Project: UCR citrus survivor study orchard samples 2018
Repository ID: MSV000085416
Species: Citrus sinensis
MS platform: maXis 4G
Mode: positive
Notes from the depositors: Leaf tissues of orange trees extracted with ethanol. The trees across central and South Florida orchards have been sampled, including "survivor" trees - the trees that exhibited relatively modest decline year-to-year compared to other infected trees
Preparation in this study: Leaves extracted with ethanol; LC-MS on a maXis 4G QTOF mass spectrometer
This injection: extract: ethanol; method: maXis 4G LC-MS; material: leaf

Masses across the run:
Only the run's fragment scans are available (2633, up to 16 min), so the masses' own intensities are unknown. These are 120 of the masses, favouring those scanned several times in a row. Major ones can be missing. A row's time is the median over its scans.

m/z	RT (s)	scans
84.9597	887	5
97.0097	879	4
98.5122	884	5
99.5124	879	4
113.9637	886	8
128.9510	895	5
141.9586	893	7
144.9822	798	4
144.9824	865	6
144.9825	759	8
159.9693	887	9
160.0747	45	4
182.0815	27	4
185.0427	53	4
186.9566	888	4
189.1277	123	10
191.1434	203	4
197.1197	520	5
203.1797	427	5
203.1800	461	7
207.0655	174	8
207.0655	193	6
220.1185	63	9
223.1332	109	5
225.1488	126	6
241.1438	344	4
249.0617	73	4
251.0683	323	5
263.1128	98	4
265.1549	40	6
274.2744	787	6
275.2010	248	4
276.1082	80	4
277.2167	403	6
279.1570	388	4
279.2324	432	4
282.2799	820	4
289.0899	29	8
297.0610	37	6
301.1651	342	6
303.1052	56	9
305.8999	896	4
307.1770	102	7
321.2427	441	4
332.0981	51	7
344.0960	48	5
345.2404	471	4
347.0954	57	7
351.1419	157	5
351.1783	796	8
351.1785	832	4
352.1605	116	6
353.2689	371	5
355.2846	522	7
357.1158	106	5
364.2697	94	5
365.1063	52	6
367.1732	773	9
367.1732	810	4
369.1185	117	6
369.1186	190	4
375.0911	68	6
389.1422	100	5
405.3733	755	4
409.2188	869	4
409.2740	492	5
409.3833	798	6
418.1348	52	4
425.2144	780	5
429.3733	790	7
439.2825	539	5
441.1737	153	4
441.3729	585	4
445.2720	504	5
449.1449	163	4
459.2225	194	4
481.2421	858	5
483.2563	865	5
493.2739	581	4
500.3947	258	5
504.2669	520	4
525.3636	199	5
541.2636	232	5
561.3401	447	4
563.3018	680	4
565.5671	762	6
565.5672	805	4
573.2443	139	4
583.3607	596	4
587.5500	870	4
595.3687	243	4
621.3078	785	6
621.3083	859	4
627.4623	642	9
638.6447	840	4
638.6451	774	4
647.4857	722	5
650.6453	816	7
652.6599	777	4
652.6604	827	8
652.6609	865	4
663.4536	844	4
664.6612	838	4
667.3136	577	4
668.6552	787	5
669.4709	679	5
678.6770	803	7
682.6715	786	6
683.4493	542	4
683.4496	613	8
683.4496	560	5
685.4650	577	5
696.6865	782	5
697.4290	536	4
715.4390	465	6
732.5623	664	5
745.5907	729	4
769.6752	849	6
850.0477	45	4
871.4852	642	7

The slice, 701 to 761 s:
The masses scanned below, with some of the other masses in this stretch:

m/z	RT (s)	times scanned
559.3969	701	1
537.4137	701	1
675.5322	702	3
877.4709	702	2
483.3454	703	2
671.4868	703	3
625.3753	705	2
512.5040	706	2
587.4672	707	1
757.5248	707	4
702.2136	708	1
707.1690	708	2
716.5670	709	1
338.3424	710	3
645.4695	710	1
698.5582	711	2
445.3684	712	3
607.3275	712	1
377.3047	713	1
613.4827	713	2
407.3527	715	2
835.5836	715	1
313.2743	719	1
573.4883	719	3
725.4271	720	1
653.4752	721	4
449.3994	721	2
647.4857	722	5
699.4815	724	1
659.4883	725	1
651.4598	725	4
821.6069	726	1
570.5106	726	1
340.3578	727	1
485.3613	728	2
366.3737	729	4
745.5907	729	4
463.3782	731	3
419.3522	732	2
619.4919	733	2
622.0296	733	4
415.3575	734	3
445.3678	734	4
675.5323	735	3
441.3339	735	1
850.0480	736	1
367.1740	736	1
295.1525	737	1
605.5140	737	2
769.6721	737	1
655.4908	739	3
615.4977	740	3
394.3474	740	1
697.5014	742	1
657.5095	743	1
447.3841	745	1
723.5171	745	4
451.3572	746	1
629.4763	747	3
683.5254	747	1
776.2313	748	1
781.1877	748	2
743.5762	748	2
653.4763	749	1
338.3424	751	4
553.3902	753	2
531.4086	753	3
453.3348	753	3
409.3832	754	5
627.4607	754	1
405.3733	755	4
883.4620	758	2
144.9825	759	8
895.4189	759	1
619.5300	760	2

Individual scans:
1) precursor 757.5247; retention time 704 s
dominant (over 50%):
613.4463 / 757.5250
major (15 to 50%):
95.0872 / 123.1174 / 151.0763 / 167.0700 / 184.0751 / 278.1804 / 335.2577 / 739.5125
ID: The ion is best explained as C39H66FN10O4+.

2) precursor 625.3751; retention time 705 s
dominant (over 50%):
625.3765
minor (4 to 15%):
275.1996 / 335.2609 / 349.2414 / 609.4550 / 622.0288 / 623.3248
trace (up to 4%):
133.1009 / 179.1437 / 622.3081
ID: Low-mass fragments fit 133.1009 C10H13+.

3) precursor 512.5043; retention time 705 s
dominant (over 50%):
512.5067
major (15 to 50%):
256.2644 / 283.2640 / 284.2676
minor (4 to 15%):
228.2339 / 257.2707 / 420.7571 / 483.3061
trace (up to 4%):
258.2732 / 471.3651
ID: Ion formula C32H66NO3+; adduct and structure open. Estimated probability 0.93.

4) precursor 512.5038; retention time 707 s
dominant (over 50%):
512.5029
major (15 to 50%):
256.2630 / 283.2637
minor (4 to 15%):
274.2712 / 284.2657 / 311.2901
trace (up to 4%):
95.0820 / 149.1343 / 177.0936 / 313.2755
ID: Ion formula C32H66NO3+; adduct and structure open. Estimated probability 0.91.

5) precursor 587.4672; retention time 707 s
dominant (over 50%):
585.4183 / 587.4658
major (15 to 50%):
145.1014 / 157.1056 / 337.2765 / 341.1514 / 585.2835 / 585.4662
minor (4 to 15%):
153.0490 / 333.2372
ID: Tentative composition C37H63O5+.

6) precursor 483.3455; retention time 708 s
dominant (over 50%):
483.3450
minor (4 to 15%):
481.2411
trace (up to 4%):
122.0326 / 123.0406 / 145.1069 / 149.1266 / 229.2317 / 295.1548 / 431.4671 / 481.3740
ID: Tentative composition C29H48NaO4+. Another ion of the same compound would help confirm this.

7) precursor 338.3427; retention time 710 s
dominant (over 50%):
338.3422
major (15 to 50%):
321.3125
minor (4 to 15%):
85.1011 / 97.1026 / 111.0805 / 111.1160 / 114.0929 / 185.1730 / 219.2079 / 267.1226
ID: Tentative composition C22H44NO+. This scan alone may not settle the call.

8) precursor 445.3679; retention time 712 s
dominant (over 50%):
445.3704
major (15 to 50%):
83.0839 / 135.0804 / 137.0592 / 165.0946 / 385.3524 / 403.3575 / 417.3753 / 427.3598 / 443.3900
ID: Precursor loses C2H2O to 403.3575. Ion formula C29H49O3+; adduct and structure open.

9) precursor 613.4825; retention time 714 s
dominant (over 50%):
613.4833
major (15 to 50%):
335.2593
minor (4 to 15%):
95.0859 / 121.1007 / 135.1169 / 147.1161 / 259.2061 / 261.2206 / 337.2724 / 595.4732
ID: C39H65O5+; most likely C39H64O5 as [M+H]+. No structure assigned. Estimated probability 0.95. Likely class: Glycerolipids.

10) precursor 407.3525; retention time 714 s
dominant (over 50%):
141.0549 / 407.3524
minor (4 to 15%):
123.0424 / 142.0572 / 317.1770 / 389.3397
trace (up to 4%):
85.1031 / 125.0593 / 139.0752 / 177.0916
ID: Ion formula C26H47O3+; adduct and structure open. Estimated probability 0.94.

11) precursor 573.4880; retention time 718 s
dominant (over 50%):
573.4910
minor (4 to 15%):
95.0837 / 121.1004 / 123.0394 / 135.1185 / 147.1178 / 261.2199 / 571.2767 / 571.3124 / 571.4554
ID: Tentative composition C37H65O4+. This scan alone may not settle the call.

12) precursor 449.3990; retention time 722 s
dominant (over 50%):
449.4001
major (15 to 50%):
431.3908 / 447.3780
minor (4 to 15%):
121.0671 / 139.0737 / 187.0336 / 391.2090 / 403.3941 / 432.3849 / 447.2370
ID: Precursor loses CH2O2 to 403.3941. Tentative composition C29H53O3+.

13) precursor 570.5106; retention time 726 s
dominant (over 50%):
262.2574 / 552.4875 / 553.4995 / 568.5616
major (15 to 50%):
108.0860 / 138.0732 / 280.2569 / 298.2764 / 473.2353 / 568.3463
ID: Ion formula C34H68NO5+; adduct and structure open. This scan alone may not settle the call. Some main peaks are unassigned, so the spectrum may be mixed.

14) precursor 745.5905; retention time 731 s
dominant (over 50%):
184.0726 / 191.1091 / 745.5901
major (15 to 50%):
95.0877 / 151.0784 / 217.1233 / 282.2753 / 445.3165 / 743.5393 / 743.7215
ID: Not annotated.

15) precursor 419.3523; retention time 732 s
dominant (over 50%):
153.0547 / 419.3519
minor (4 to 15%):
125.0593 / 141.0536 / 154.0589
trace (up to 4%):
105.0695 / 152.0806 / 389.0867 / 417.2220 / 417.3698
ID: C27H47O3+; most likely C27H46O3 as [M+H]+. No structure assigned. Estimated probability 0.91.
Candidates for C27H46O3 [M+H]+, with the chance of each:
  CCCCCCCCCCCCCCCCCCCCC1=CC(=O)C=C(OC)C1=O (in silico) (0.08)
  COc1c(O)cc(O)cc1CCC(C)CCCC(C)CCCC(C)CCC=C(C)C (0.04)
  not listed (0.88)

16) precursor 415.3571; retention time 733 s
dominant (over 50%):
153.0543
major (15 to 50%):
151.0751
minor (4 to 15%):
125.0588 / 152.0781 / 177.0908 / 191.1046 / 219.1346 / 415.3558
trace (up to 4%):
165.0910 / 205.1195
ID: Tentative composition C28H47O2+. This scan alone may not settle the call. Some main peaks are unassigned, so the spectrum may be mixed.

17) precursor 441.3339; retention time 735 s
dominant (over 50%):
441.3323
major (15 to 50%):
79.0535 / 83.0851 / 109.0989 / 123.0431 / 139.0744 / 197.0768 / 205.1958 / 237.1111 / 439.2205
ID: Elutes with scan 15, and together they fit one molecule, C27H46O3, as [M+H]+ there and [M+Na]+ here. That would make the ion C27H46NaO3+.

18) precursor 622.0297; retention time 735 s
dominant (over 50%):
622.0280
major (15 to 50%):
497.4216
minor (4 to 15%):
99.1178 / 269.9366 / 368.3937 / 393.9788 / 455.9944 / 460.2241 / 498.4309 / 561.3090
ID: No confident match or formula.

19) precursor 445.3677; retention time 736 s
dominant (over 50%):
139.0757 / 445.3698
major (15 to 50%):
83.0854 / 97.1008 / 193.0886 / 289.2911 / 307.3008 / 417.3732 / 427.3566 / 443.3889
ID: Ion formula C29H49O3+; adduct and structure open. Estimated probability 0.98.
Candidates for C29H48O3 [M+H]+, with the chance of each:
  CC(=CCC1=C(C)C(=O)C2(C)OC2(C)C1=O)CCCC(C)CCCC(C)CCCC(C)C (0.07)
  Cc1c(C)c2c(c(C=O)c1O)CCC(C)(CCCC(C)CCCC(C)CCCC(C)C)O2 (0.04)
  not listed (0.89)

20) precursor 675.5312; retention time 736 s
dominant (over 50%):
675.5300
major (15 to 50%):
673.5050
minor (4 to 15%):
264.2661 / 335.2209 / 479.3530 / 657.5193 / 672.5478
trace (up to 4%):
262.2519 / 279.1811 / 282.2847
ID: Precursor loses H2O to 657.5193.

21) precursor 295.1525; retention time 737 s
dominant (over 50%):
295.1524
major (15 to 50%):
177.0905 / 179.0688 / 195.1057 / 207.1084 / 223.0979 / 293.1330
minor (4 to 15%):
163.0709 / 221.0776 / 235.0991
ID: No annotation.

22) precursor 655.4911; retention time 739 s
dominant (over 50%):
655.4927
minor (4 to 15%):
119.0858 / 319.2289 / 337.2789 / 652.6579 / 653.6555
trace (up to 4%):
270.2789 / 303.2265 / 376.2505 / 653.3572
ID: Tentative composition C39H68NaO6+. This spectrum alone may not be enough to confirm it.

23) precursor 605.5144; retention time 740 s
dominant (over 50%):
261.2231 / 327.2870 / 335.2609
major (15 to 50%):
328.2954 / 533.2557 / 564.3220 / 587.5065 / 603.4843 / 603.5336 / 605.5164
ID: Ion formula C38H69O5+; adduct and structure open.

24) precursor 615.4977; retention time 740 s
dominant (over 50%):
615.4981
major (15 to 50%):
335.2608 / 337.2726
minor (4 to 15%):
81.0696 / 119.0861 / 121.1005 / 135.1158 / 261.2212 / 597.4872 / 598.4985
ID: Precursor loses H2O to 597.4872. Ion formula C39H67O5+; adduct and structure open.

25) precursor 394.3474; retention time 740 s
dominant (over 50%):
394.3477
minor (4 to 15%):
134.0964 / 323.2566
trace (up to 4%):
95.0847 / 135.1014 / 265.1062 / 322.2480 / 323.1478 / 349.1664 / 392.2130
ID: [M+H]+ of C28H43N, probably DODPA, CC(C)(C)CC(C)(C)c1ccc(Nc2ccc(C(C)(C)CC(C)(C)C)cc2)cc1. Estimated probability 0.82. Likely class: Benzene and substituted derivatives.
Candidates for C28H43N [M+H]+, with the chance of each:
  DODPA, CC(C)(C)CC(C)(C)c1ccc(Nc2ccc(C(C)(C)CC(C)(C)C)cc2)cc1 (0.82)
  not listed (0.18)

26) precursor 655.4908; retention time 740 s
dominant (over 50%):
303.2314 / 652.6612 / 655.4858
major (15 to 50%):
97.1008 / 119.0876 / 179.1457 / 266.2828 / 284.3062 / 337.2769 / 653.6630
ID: Low-mass fragments fit 97.1008 C7H13+.

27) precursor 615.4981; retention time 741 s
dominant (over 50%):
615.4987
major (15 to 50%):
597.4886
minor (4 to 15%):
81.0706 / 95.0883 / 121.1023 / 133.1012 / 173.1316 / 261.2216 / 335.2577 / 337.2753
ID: Tentative composition C39H67O5+.

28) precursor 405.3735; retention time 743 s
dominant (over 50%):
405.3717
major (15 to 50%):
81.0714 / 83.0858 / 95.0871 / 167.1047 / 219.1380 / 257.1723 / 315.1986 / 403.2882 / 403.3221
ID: Tentative composition C27H49O2+. This scan alone may not settle the call. Some main peaks are unassigned, so the spectrum may be mixed.

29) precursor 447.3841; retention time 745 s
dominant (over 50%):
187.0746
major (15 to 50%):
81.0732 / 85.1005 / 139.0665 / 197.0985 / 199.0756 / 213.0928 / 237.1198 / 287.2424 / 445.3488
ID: Tentative composition C29H51O3+. Some main peaks are unassigned, so the spectrum may be mixed.

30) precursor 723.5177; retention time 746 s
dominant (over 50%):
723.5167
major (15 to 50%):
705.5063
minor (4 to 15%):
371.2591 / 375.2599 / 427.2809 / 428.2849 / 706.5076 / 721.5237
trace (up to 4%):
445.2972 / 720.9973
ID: Precursor loses H2O to 705.5063.

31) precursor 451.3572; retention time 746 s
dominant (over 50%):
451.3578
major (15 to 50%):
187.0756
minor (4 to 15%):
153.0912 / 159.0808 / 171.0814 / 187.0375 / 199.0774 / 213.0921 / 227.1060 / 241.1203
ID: Tentative composition C31H47O2+. Estimated probability 0.88. Likely class: Prenol lipids.
Candidates for C31H46O2 [M+H]+, with the chance of each:
  Phylloquinone, CC(=CCC1=C(C)C(=O)c2ccccc2C1=O)CCCC(C)CCCC(C)CCCC(C)C (0.26)
  Cc1c2c(c3ccccc3c1O)OC(C)(CCCC(C)CCCC(C)CCCC(C)C)C=C2 (0.13)
  CC(=CCCC1=Cc2ccccc2C(=O)C1=O)CCCC(C)CCCC(C)CCCC(C)C (0.07)
  CC(=CCCC1=CC(=O)c2ccccc2C1=O)CCCC(C)CCCC(C)CCCC(C)C (0.05)
  CC1=C(C=CC(C)CCCC(C)CCCC(C)CCCC(C)C)C(=O)c2ccccc2C1=O (0.04)
  not listed (0.45)

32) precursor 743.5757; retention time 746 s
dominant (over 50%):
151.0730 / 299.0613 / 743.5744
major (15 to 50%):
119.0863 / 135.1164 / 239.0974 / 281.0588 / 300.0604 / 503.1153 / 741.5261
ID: Low-mass fragments fit 135.1164 C10H15+, 119.0863 C9H11+.

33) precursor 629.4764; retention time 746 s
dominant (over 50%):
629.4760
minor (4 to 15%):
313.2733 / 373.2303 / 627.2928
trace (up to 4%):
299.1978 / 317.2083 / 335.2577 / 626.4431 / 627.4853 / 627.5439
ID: Tentative composition C37H66NaO6+. This scan alone may not settle the call.

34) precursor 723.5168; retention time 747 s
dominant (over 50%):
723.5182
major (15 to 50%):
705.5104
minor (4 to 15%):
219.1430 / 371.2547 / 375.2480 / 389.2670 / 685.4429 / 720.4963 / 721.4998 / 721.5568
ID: Unassigned.

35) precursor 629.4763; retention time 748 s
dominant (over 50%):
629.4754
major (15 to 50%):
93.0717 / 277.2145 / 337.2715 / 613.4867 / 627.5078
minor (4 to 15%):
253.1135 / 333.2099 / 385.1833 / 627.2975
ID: Tentative composition C37H66NaO6+. This scan alone may not settle the call.

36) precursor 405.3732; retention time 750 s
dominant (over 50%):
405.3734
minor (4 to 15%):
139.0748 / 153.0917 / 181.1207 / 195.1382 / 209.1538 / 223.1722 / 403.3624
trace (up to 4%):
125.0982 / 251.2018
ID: Tentative composition C27H49O2+.

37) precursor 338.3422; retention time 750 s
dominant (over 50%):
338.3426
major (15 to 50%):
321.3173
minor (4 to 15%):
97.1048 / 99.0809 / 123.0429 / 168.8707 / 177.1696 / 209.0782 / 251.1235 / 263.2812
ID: Ion formula C22H44NO+; adduct and structure open. This scan alone may not settle the call.

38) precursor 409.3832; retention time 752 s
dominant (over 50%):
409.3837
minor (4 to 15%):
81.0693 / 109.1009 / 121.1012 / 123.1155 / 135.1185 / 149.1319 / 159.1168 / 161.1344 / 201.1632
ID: Ion formula C30H49+; adduct and structure open. Estimated probability 0.99.

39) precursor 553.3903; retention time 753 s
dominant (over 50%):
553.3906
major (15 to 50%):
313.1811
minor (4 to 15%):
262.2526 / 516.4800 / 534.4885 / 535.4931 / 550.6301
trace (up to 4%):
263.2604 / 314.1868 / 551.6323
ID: Ion formula C30H58NaO5S+; adduct and structure open. Another ion of the same compound would help confirm this.

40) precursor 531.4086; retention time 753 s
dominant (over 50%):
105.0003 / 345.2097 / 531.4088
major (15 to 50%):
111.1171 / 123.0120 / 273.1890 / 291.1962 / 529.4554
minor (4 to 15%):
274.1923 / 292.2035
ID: C30H59O5S+; most likely C30H58O5S as [M+H]+. No structure assigned. Estimated probability 0.93. Likely class: Carboxylic acids and derivatives.
Candidates for C30H58O5S [M+H]+, with the chance of each:
  Didodecyl 3,3'-sulphinylbispropionate, CCCCCCCCCCCCOC(=O)CC[S+]([O-])CCC(=O)OCCCCCCCCCCCC (0.21)
  CCCCCCCCCCCCOC(=O)CCSCCC(=O)OCCCCCCC(O)CCCCC (0.12)
  not listed (0.67)

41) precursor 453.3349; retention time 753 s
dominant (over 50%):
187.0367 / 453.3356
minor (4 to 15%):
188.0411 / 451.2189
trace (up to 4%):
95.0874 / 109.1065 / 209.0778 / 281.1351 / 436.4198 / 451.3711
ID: Tentative composition C30H45O3+. This spectrum alone may not be enough to confirm it.

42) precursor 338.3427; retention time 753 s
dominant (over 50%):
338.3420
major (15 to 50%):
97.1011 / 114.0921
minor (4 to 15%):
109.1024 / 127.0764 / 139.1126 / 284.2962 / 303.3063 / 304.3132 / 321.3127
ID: Precursor loses H2O + NH3 to 303.3063. Likely the lipid FA 22:1 amide (C22H43NO, [M+H]+).

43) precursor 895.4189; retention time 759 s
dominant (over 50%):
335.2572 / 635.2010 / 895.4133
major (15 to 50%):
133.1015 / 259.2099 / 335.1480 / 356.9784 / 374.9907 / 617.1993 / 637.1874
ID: Low-mass fragments fit 133.1015 C10H13+.

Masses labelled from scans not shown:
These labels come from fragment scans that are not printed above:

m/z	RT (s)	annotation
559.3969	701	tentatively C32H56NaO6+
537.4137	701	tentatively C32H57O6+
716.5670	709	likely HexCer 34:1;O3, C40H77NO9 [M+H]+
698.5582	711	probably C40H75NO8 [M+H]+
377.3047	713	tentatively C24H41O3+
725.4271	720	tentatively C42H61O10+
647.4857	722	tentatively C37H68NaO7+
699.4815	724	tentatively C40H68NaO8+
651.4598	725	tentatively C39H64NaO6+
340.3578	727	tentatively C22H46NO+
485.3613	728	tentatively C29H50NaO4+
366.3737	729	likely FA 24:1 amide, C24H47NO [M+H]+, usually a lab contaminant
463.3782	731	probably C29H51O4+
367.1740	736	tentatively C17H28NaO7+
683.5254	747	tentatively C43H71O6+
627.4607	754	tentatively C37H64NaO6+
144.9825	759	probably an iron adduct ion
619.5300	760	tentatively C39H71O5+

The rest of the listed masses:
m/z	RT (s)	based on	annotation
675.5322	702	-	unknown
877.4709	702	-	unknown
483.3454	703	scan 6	tentatively C29H48NaO4+
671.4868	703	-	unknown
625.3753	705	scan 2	unknown
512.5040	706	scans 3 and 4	C32H66NO3+
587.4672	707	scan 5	tentatively C37H63O5+
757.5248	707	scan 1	C39H66FN10O4+
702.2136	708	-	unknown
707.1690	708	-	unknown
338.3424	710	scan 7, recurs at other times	tentatively C22H44NO+ (perhaps background, or a peak's tail)
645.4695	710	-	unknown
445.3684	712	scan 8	probably C29H49O3+
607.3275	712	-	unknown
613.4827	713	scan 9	probably C39H64O5 [M+H]+
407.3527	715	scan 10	C26H47O3+
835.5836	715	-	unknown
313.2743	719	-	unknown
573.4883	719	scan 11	tentatively C37H65O4+
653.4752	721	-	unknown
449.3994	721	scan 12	tentatively C29H53O3+
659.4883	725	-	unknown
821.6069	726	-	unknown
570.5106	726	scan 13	probably C34H68NO5+ (the spectrum may be mixed)
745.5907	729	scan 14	unknown
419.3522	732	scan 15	probably C27H46O3 [M+H]+
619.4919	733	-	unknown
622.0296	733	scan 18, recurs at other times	unknown (perhaps background, or a peak's tail)
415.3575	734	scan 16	tentatively C28H47O2+ (the spectrum may be mixed)
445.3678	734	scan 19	C29H49O3+
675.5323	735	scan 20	unknown
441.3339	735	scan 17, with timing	probably [M+Na]+ of the molecule that gives 419.3522 (C27H46O3)
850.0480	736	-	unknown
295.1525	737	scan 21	unknown
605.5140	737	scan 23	probably C38H69O5+
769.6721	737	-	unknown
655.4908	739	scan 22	tentatively C39H68NaO6+
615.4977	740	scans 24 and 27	probably C39H67O5+
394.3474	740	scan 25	likely DODPA, C28H43N [M+H]+, usually a lab contaminant
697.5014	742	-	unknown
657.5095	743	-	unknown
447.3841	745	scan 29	tentatively C29H51O3+ (the spectrum may be mixed)
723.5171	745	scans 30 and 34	unknown
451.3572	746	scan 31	tentatively C31H47O2+
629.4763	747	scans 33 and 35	tentatively C37H66NaO6+
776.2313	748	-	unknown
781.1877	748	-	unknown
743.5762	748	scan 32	unknown
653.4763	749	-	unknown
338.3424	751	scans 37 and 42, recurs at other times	likely FA 22:1 amide, C22H43NO [M+H]+, usually a lab contaminant (perhaps background, or a peak's tail)
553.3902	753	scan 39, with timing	probably [M+Na]+ of the molecule that gives 531.4086 (C30H58O5S)
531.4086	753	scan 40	probably C30H58O5S [M+H]+
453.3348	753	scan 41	tentatively C30H45O3+
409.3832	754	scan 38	C30H49+
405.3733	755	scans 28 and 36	tentatively C27H49O2+ (the spectrum may be mixed)
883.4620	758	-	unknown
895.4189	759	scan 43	unknown

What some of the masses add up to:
- At 732 s, 2 masses probably come from one molecule, C27H46O3: 419.3522 [M+H]+ and 441.3339 [M+Na]+.
- At 753 s, 2 masses probably come from one molecule, C30H58O5S: 531.4086 [M+H]+ and 553.3902 [M+Na]+.